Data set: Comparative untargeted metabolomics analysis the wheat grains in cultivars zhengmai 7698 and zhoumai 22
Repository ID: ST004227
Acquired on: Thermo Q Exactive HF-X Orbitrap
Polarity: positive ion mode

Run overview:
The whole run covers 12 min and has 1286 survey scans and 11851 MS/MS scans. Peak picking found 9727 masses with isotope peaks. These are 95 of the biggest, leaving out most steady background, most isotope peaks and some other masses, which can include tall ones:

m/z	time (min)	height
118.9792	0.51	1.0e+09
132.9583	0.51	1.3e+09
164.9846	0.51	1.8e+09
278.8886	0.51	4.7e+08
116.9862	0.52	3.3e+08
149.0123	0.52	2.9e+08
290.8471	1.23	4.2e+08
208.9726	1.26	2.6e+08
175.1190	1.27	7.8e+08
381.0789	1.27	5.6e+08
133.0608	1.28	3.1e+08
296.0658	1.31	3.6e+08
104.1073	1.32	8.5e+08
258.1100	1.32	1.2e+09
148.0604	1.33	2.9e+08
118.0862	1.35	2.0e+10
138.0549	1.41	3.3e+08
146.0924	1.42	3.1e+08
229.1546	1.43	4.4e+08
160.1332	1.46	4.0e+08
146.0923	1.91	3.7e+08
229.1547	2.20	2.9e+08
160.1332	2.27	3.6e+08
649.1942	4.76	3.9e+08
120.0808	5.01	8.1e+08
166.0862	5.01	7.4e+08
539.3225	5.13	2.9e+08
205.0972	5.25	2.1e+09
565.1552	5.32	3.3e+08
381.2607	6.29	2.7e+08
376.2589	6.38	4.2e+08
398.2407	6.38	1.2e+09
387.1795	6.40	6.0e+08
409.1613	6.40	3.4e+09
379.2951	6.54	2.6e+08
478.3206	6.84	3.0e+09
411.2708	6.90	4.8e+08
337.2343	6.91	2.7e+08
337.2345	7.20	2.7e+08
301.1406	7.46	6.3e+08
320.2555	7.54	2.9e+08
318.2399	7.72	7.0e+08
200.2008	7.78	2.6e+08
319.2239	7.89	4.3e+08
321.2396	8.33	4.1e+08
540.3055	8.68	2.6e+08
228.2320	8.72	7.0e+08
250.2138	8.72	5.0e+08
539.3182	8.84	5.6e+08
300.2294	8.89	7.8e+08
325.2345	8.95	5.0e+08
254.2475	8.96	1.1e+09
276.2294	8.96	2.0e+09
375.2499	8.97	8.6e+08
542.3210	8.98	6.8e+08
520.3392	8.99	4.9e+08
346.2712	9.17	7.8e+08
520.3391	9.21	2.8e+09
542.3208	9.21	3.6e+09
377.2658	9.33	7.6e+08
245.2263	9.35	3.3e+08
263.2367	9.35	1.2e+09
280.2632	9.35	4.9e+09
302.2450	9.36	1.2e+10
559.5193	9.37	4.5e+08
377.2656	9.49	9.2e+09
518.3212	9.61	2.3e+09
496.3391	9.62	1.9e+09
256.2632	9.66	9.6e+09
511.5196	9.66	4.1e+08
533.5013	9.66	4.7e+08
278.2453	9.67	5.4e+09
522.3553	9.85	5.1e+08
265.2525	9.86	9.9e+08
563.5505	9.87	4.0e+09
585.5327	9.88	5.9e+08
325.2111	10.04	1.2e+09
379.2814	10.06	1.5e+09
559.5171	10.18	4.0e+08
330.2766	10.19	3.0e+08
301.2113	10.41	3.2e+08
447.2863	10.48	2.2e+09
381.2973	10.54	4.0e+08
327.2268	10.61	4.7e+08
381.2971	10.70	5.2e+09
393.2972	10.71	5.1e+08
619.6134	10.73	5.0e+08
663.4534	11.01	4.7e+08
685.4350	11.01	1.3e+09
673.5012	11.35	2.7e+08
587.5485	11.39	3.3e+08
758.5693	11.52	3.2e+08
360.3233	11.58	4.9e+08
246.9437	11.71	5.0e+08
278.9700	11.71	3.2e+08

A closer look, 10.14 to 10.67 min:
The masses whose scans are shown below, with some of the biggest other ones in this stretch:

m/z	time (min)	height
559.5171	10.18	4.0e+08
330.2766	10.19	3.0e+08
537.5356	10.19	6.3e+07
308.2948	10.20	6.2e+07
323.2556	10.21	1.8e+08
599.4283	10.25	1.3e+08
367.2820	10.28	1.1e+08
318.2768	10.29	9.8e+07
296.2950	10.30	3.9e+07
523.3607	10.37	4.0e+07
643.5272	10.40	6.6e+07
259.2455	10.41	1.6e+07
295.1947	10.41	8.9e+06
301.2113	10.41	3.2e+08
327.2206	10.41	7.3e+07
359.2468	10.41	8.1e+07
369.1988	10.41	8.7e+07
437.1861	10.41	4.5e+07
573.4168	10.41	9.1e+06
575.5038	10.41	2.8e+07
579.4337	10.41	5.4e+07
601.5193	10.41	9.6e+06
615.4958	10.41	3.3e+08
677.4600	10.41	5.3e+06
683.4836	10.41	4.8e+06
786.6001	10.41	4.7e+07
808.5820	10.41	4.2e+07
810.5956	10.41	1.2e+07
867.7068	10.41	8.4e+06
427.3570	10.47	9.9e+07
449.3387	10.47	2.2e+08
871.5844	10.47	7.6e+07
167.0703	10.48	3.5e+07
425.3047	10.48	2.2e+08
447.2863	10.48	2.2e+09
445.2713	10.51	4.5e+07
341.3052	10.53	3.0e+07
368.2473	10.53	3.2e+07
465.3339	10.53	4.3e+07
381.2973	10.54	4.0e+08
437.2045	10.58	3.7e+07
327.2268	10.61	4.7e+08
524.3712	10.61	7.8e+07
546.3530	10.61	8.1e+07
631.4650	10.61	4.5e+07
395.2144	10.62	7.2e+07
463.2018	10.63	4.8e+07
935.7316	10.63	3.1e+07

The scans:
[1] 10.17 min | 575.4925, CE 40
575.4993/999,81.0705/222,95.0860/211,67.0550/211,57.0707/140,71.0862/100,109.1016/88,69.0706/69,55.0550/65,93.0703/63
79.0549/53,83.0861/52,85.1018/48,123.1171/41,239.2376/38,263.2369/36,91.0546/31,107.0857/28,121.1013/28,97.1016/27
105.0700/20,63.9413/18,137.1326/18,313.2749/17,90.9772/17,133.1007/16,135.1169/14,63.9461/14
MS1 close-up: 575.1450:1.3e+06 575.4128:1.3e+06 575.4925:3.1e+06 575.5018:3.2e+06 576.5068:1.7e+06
By mass alone: 137.1326 C10H17+, 135.1169 C10H15+, 123.1171 C9H15+, 121.1013 C9H13+, 109.1016 C8H13+, 107.0857 C8H11+, 105.0700 C8H9+, 97.1016 C7H13+, 95.0860 C7H11+, 93.0703 C7H9+, 91.0546 C7H7+, 85.1018 C6H13+, 83.0861 C6H11+, 81.0705 C6H9+, 79.0549 C6H7+, 71.0862 C5H11+, 69.0706 C5H9+, 67.0550 C5H7+, 57.0707 C4H9+, 55.0550 C4H7+. Formula candidates: C39H63N2O+, score 0.39. The spectrum may be mixed.

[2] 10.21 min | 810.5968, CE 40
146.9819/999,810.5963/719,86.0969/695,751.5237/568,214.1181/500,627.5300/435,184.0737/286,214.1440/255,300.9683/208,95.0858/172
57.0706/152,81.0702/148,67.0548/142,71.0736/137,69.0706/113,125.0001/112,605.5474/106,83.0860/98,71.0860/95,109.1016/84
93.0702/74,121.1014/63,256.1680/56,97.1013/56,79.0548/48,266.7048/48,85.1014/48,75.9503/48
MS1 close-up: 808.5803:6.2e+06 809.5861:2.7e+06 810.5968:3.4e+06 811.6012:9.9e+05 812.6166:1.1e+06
Lipid PC 36:1 (C44H86NO8P, [M+Na]+); chains and positions are not fixed. This ion alone may not settle the call.
Peaks: m/z 810.5963 C44H86NNaO8P+ precursor; m/z 605.5474 C37H74NaO4+; m/z 214.1440 C11H20NO3+; m/z 146.9819 C2H5NaO4P+; m/z 121.1014 C9H13+; m/z 109.1016 C8H13+; m/z 97.1013 C7H13+; m/z 95.0858 C7H11+; m/z 93.0702 C7H9+; m/z 86.0969 C5H12N+; m/z 85.1014 C6H13+; m/z 83.0860 C6H11+; m/z 81.0702 C6H9+; m/z 79.0548 C6H7+; m/z 71.0860 C5H11+; m/z 69.0706 C5H9+; m/z 67.0548 C5H7+; m/z 57.0706 C4H9+

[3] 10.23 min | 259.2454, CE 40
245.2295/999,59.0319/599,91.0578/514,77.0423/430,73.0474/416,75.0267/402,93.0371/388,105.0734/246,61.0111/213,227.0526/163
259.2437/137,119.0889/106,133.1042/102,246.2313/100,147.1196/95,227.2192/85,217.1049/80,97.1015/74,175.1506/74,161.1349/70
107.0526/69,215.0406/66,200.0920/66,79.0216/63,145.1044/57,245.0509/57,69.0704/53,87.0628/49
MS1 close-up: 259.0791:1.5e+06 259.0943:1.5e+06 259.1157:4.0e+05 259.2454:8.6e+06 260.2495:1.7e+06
Unassigned.

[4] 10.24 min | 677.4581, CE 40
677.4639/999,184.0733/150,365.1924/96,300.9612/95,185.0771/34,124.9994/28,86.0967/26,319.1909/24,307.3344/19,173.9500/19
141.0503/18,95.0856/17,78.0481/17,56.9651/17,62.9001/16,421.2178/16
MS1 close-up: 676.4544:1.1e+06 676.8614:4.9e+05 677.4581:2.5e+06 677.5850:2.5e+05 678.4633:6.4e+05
By mass alone: 95.0856 C7H11+, 86.0967 C5H12N+.

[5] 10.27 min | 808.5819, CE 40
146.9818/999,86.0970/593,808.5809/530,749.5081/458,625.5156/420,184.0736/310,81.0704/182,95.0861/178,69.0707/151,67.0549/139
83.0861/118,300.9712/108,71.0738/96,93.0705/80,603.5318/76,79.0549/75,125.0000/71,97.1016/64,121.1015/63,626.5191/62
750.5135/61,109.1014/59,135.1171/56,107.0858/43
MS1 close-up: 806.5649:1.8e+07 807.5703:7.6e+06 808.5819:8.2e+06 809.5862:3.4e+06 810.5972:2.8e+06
Ion formula probably C44H84NNaO8P+. Likely class: Glycerophospholipids.
Peaks: m/z 808.5809 C44H84NNaO8P+ precursor; m/z 603.5318 C37H72NaO4+; m/z 146.9818 C2H5NaO4P+; m/z 135.1171 C10H15+; m/z 121.1015 C9H13+; m/z 109.1014 C8H13+; m/z 107.0858 C8H11+; m/z 97.1016 C7H13+; m/z 95.0861 C7H11+; m/z 93.0705 C7H9+; m/z 86.0970 C5H12N+; m/z 83.0861 C6H11+; m/z 81.0704 C6H9+; m/z 79.0549 C6H7+; m/z 69.0707 C5H9+; m/z 67.0549 C5H7+

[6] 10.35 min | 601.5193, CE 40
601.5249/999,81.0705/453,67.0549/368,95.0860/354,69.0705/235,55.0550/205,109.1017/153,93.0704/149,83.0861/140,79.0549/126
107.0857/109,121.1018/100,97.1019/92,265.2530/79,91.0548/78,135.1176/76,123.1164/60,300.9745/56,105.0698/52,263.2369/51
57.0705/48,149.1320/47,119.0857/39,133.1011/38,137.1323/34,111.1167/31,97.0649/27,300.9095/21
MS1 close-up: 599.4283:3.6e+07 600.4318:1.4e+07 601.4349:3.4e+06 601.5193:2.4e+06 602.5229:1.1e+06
Formula candidates: C39H69O4+, score 0.91. The first would be C39H68O4 as [M+H]+. If C39H69O4+: assigned ions: 265.2530 C18H33O+, 263.2369 C18H31O+, 149.1320 C11H17+, 137.1323 C10H17+, 135.1176 C10H15+, 133.1011 C10H13+, 123.1164 C9H15+, 121.1018 C9H13+, 119.0857 C9H11+, 111.1167 C8H15+, 109.1017 C8H13+, 107.0857 C8H11+, 105.0698 C8H9+, 97.1019 C7H13+, 97.0649 C6H9O+, 95.0860 C7H11+, 93.0704 C7H9+, 91.0548 C7H7+, 83.0861 C6H11+, 81.0705 C6H9+, 79.0549 C6H7+, 69.0705 C5H9+, 67.0549 C5H7+, 57.0705 C4H9+, 55.0550 C4H7+. The spectrum may be mixed.

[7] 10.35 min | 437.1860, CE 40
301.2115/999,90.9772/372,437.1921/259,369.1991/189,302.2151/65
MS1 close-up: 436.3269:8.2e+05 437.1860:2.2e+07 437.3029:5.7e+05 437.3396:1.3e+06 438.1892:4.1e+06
Formula candidates: C18H34N2O6PS+, score 0.20.

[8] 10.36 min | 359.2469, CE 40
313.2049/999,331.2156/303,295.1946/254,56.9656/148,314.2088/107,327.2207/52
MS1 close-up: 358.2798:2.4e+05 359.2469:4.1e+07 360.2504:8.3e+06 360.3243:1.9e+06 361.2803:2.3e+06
Precursor loses C2H4 to 331.2156, C2H6O to 313.2049.

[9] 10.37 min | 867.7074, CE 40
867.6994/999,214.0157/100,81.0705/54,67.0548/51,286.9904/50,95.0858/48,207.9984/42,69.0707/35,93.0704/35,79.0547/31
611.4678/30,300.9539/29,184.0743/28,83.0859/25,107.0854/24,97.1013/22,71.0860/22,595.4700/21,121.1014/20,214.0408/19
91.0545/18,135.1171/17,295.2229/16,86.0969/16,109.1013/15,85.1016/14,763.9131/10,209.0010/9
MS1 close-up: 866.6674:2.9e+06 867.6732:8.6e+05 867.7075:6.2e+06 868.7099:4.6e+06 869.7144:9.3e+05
By mass alone: 135.1171 C10H15+, 121.1014 C9H13+, 109.1013 C8H13+, 107.0854 C8H11+, 97.1013 C7H13+, 95.0858 C7H11+, 93.0704 C7H9+, 91.0545 C7H7+, 86.0969 C5H12N+, 85.1016 C6H13+, 83.0859 C6H11+, 81.0705 C6H9+, 79.0547 C6H7+, 71.0860 C5H11+, 69.0707 C5H9+, 67.0548 C5H7+. Possible markers: 91.0545 (benzyl or tropylium).

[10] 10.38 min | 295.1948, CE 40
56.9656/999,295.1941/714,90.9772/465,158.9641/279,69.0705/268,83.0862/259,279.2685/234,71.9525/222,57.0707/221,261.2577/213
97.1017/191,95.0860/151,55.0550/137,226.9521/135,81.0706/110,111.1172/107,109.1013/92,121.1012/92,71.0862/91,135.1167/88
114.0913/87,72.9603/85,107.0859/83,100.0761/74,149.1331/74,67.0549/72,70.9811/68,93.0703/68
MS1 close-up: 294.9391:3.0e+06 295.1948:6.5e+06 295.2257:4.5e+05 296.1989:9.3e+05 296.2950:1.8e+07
By mass alone: 149.1331 C11H17+, 135.1167 C10H15+, 121.1012 C9H13+, 111.1172 C8H15+, 109.1013 C8H13+, 107.0859 C8H11+, 97.1017 C7H13+, 95.0860 C7H11+, 93.0703 C7H9+, 83.0862 C6H11+, 81.0706 C6H9+, 71.0862 C5H11+, 69.0705 C5H9+, 67.0549 C5H7+, 55.0550 C4H7+.

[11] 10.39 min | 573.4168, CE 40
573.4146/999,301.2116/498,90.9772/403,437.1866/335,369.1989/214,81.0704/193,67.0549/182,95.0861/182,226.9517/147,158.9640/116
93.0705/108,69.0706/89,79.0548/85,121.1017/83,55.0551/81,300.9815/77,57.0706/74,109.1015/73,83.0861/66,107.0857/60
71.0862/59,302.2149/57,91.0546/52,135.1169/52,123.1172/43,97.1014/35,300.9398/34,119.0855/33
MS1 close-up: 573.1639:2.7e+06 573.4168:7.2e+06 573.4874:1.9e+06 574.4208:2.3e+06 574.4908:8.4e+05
By mass alone: 135.1169 C10H15+, 123.1172 C9H15+, 121.1017 C9H13+, 119.0855 C9H11+, 109.1015 C8H13+, 107.0857 C8H11+, 97.1014 C7H13+, 95.0861 C7H11+, 93.0705 C7H9+, 91.0546 C7H7+, 83.0861 C6H11+, 81.0704 C6H9+, 79.0548 C6H7+, 71.0862 C5H11+, 69.0706 C5H9+, 67.0549 C5H7+, 57.0706 C4H9+.

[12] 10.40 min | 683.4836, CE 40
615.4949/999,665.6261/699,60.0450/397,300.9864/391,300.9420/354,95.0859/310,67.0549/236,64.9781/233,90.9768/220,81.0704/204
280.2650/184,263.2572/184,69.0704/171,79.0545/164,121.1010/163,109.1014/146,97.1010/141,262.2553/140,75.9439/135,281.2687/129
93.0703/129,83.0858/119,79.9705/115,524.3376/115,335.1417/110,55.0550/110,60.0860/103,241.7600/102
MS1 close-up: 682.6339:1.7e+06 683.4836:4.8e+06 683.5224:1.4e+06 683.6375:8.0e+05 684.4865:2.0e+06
By mass alone: 121.1010 C9H13+, 109.1014 C8H13+, 97.1010 C7H13+, 95.0859 C7H11+, 93.0703 C7H9+, 83.0858 C6H11+, 81.0704 C6H9+, 79.0545 C6H7+, 69.0704 C5H9+, 67.0549 C5H7+, 60.0450 C2H6NO+, 55.0550 C4H7+.

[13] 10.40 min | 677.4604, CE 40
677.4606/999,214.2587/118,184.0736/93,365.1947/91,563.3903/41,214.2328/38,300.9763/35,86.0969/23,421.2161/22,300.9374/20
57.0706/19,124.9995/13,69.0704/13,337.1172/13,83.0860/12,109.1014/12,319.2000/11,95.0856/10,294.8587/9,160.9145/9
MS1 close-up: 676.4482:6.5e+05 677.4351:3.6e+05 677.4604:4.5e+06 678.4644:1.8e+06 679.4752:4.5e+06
By mass alone: 109.1014 C8H13+, 95.0856 C7H11+, 86.0969 C5H12N+, 83.0860 C6H11+, 69.0704 C5H9+, 57.0706 C4H9+.

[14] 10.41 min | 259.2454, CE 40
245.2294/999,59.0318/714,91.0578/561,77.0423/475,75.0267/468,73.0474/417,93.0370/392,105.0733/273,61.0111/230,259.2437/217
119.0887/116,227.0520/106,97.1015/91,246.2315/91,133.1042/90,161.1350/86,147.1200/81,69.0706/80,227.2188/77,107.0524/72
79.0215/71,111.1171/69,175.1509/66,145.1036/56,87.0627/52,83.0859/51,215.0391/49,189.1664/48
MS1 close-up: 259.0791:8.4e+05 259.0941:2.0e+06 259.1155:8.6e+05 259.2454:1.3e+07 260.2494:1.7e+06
No confident match or formula.

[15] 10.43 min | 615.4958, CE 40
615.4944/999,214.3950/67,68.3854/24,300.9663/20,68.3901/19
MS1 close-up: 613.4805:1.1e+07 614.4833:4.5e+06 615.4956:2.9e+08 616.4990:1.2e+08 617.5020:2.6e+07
Ion formula probably C37H68NaO5+. This ion alone may not settle the call.

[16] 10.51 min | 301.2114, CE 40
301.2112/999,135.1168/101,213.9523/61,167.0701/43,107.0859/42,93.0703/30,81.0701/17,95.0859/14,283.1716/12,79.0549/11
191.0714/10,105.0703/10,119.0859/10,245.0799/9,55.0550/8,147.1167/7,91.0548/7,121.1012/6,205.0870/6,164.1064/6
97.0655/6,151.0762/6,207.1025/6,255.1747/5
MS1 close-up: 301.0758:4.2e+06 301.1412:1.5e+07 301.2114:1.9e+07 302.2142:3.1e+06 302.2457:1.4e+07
By mass alone: 135.1168 C10H15+, 121.1012 C9H13+, 107.0859 C8H11+, 97.0655 C6H9O+, 95.0859 C7H11+, 93.0703 C7H9+, 91.0548 C7H7+, 81.0701 C6H9+, 79.0549 C6H7+. The spectrum may be mixed.

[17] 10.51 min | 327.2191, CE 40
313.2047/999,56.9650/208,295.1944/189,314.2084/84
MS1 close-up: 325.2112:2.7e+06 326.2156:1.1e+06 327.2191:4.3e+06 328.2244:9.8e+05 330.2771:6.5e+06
Precursor loses CH4O to 295.1944. Formula candidates: C18H32ClN2O+, score 0.09.

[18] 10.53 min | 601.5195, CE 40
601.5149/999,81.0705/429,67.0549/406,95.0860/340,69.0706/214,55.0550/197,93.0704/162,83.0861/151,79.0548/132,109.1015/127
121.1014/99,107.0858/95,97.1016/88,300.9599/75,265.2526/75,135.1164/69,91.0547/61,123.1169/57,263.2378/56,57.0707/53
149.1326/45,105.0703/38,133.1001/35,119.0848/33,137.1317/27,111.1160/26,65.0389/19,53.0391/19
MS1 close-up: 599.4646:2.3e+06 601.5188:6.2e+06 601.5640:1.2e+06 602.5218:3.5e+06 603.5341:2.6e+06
Formula candidates: C39H69O4+, score 0.90. The first would be C39H68O4 as [M+H]+. If C39H69O4+: assigned product ions: 265.2526 C18H33O+, 263.2378 C18H31O+, 149.1326 C11H17+, 135.1164 C10H15+, 123.1169 C9H15+, 121.1014 C9H13+, 109.1015 C8H13+, 107.0858 C8H11+, 105.0703 C8H9+, 97.1016 C7H13+, 95.0860 C7H11+, 93.0704 C7H9+, 91.0547 C7H7+, 83.0861 C6H11+, 81.0705 C6H9+, 79.0548 C6H7+, 69.0706 C5H9+, 67.0549 C5H7+, 65.0389 C5H5+, 57.0707 C4H9+, 55.0550 C4H7+, 53.0391 C4H5+.

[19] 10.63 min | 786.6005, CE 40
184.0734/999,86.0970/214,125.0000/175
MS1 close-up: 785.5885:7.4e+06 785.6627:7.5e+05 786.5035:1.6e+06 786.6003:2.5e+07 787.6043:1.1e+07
Level 3: PC 36:2 | C44H84NO8P | [M+H]+.
Peaks: m/z 184.0734 C5H15NO4P+; m/z 125.0000 C2H6O4P+; m/z 86.0970 C5H12N+

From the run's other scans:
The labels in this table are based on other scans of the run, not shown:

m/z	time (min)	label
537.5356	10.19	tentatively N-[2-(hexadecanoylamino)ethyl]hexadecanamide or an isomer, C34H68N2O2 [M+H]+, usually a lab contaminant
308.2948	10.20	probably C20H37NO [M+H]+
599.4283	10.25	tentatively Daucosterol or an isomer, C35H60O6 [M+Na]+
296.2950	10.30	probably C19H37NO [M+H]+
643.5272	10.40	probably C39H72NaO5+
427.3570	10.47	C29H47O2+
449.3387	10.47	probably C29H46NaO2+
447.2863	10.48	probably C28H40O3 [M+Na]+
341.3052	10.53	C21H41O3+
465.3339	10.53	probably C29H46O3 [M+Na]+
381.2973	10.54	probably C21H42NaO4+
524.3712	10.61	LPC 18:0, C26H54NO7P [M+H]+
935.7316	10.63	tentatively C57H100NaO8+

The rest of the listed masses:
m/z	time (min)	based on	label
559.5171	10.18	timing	probably [M+Na]+ of the molecule that gives 537.5356 (tentatively N-[2-(hexadecanoylamino)ethyl]hexadecanamide or an isomer), usually a lab contaminant
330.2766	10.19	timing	probably [M+Na]+ of the molecule that gives 308.2948 (C20H37NO)
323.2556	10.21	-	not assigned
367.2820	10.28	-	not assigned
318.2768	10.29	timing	probably [M+Na]+ of the molecule that gives 296.2950 (C19H37NO)
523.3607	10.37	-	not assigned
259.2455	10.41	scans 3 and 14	not assigned
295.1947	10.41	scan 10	not assigned
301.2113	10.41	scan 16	not assigned
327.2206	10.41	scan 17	not assigned
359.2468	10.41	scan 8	not assigned
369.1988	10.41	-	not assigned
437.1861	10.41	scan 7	not assigned
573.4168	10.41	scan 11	not assigned
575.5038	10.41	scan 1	not assigned
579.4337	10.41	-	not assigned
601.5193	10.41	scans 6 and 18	not assigned
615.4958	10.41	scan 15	tentatively C37H68NaO5+
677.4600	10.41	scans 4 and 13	not assigned
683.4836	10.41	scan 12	not assigned
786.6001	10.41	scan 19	PC 36:2, C44H84NO8P [M+H]+
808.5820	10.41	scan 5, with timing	probably [M+Na]+ of the molecule that gives 786.6001 (PC 36:2)
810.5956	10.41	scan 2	likely PC 36:1, C44H86NO8P [M+Na]+
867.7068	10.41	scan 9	not assigned
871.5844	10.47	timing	probably [2M+Na]+ of the molecule that gives 447.2863 (C28H40O3)
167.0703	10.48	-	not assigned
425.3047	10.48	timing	probably [M+H]+ of the molecule that gives 447.2863 (C28H40O3)
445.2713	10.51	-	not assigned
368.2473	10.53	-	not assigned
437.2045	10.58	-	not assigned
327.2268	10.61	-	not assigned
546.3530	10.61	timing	probably [M+Na]+ of the molecule that gives 524.3712 (LPC 18:0)
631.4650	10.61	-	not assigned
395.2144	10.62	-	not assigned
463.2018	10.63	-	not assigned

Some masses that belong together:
- At 10.19 min, 2 masses probably come from one molecule, tentatively N-[2-(hexadecanoylamino)ethyl]hexadecanamide or an isomer (C34H68N2O2), usually a lab contaminant: 537.5356 [M+H]+ and 559.5171 [M+Na]+.
- At 10.20 min, 2 masses probably come from one molecule, C20H37NO: 308.2948 [M+H]+ and 330.2766 [M+Na]+.
- At 10.30 min, 2 masses probably come from one molecule, C19H37NO: 296.2950 [M+H]+ and 318.2768 [M+Na]+.
- At 10.41 min, 2 masses probably come from one molecule, PC 36:2 (C44H84NO8P): 786.6001 [M+H]+ and 808.5820 [M+Na]+.
- At 10.48 min, 3 masses probably come from one molecule, C28H40O3: 447.2863 [M+Na]+, 425.3047 [M+H]+ and 871.5844 [2M+Na]+.
- At 10.61 min, 2 masses probably come from one molecule, LPC 18:0 (C26H54NO7P): 524.3712 [M+H]+ and 546.3530 [M+Na]+.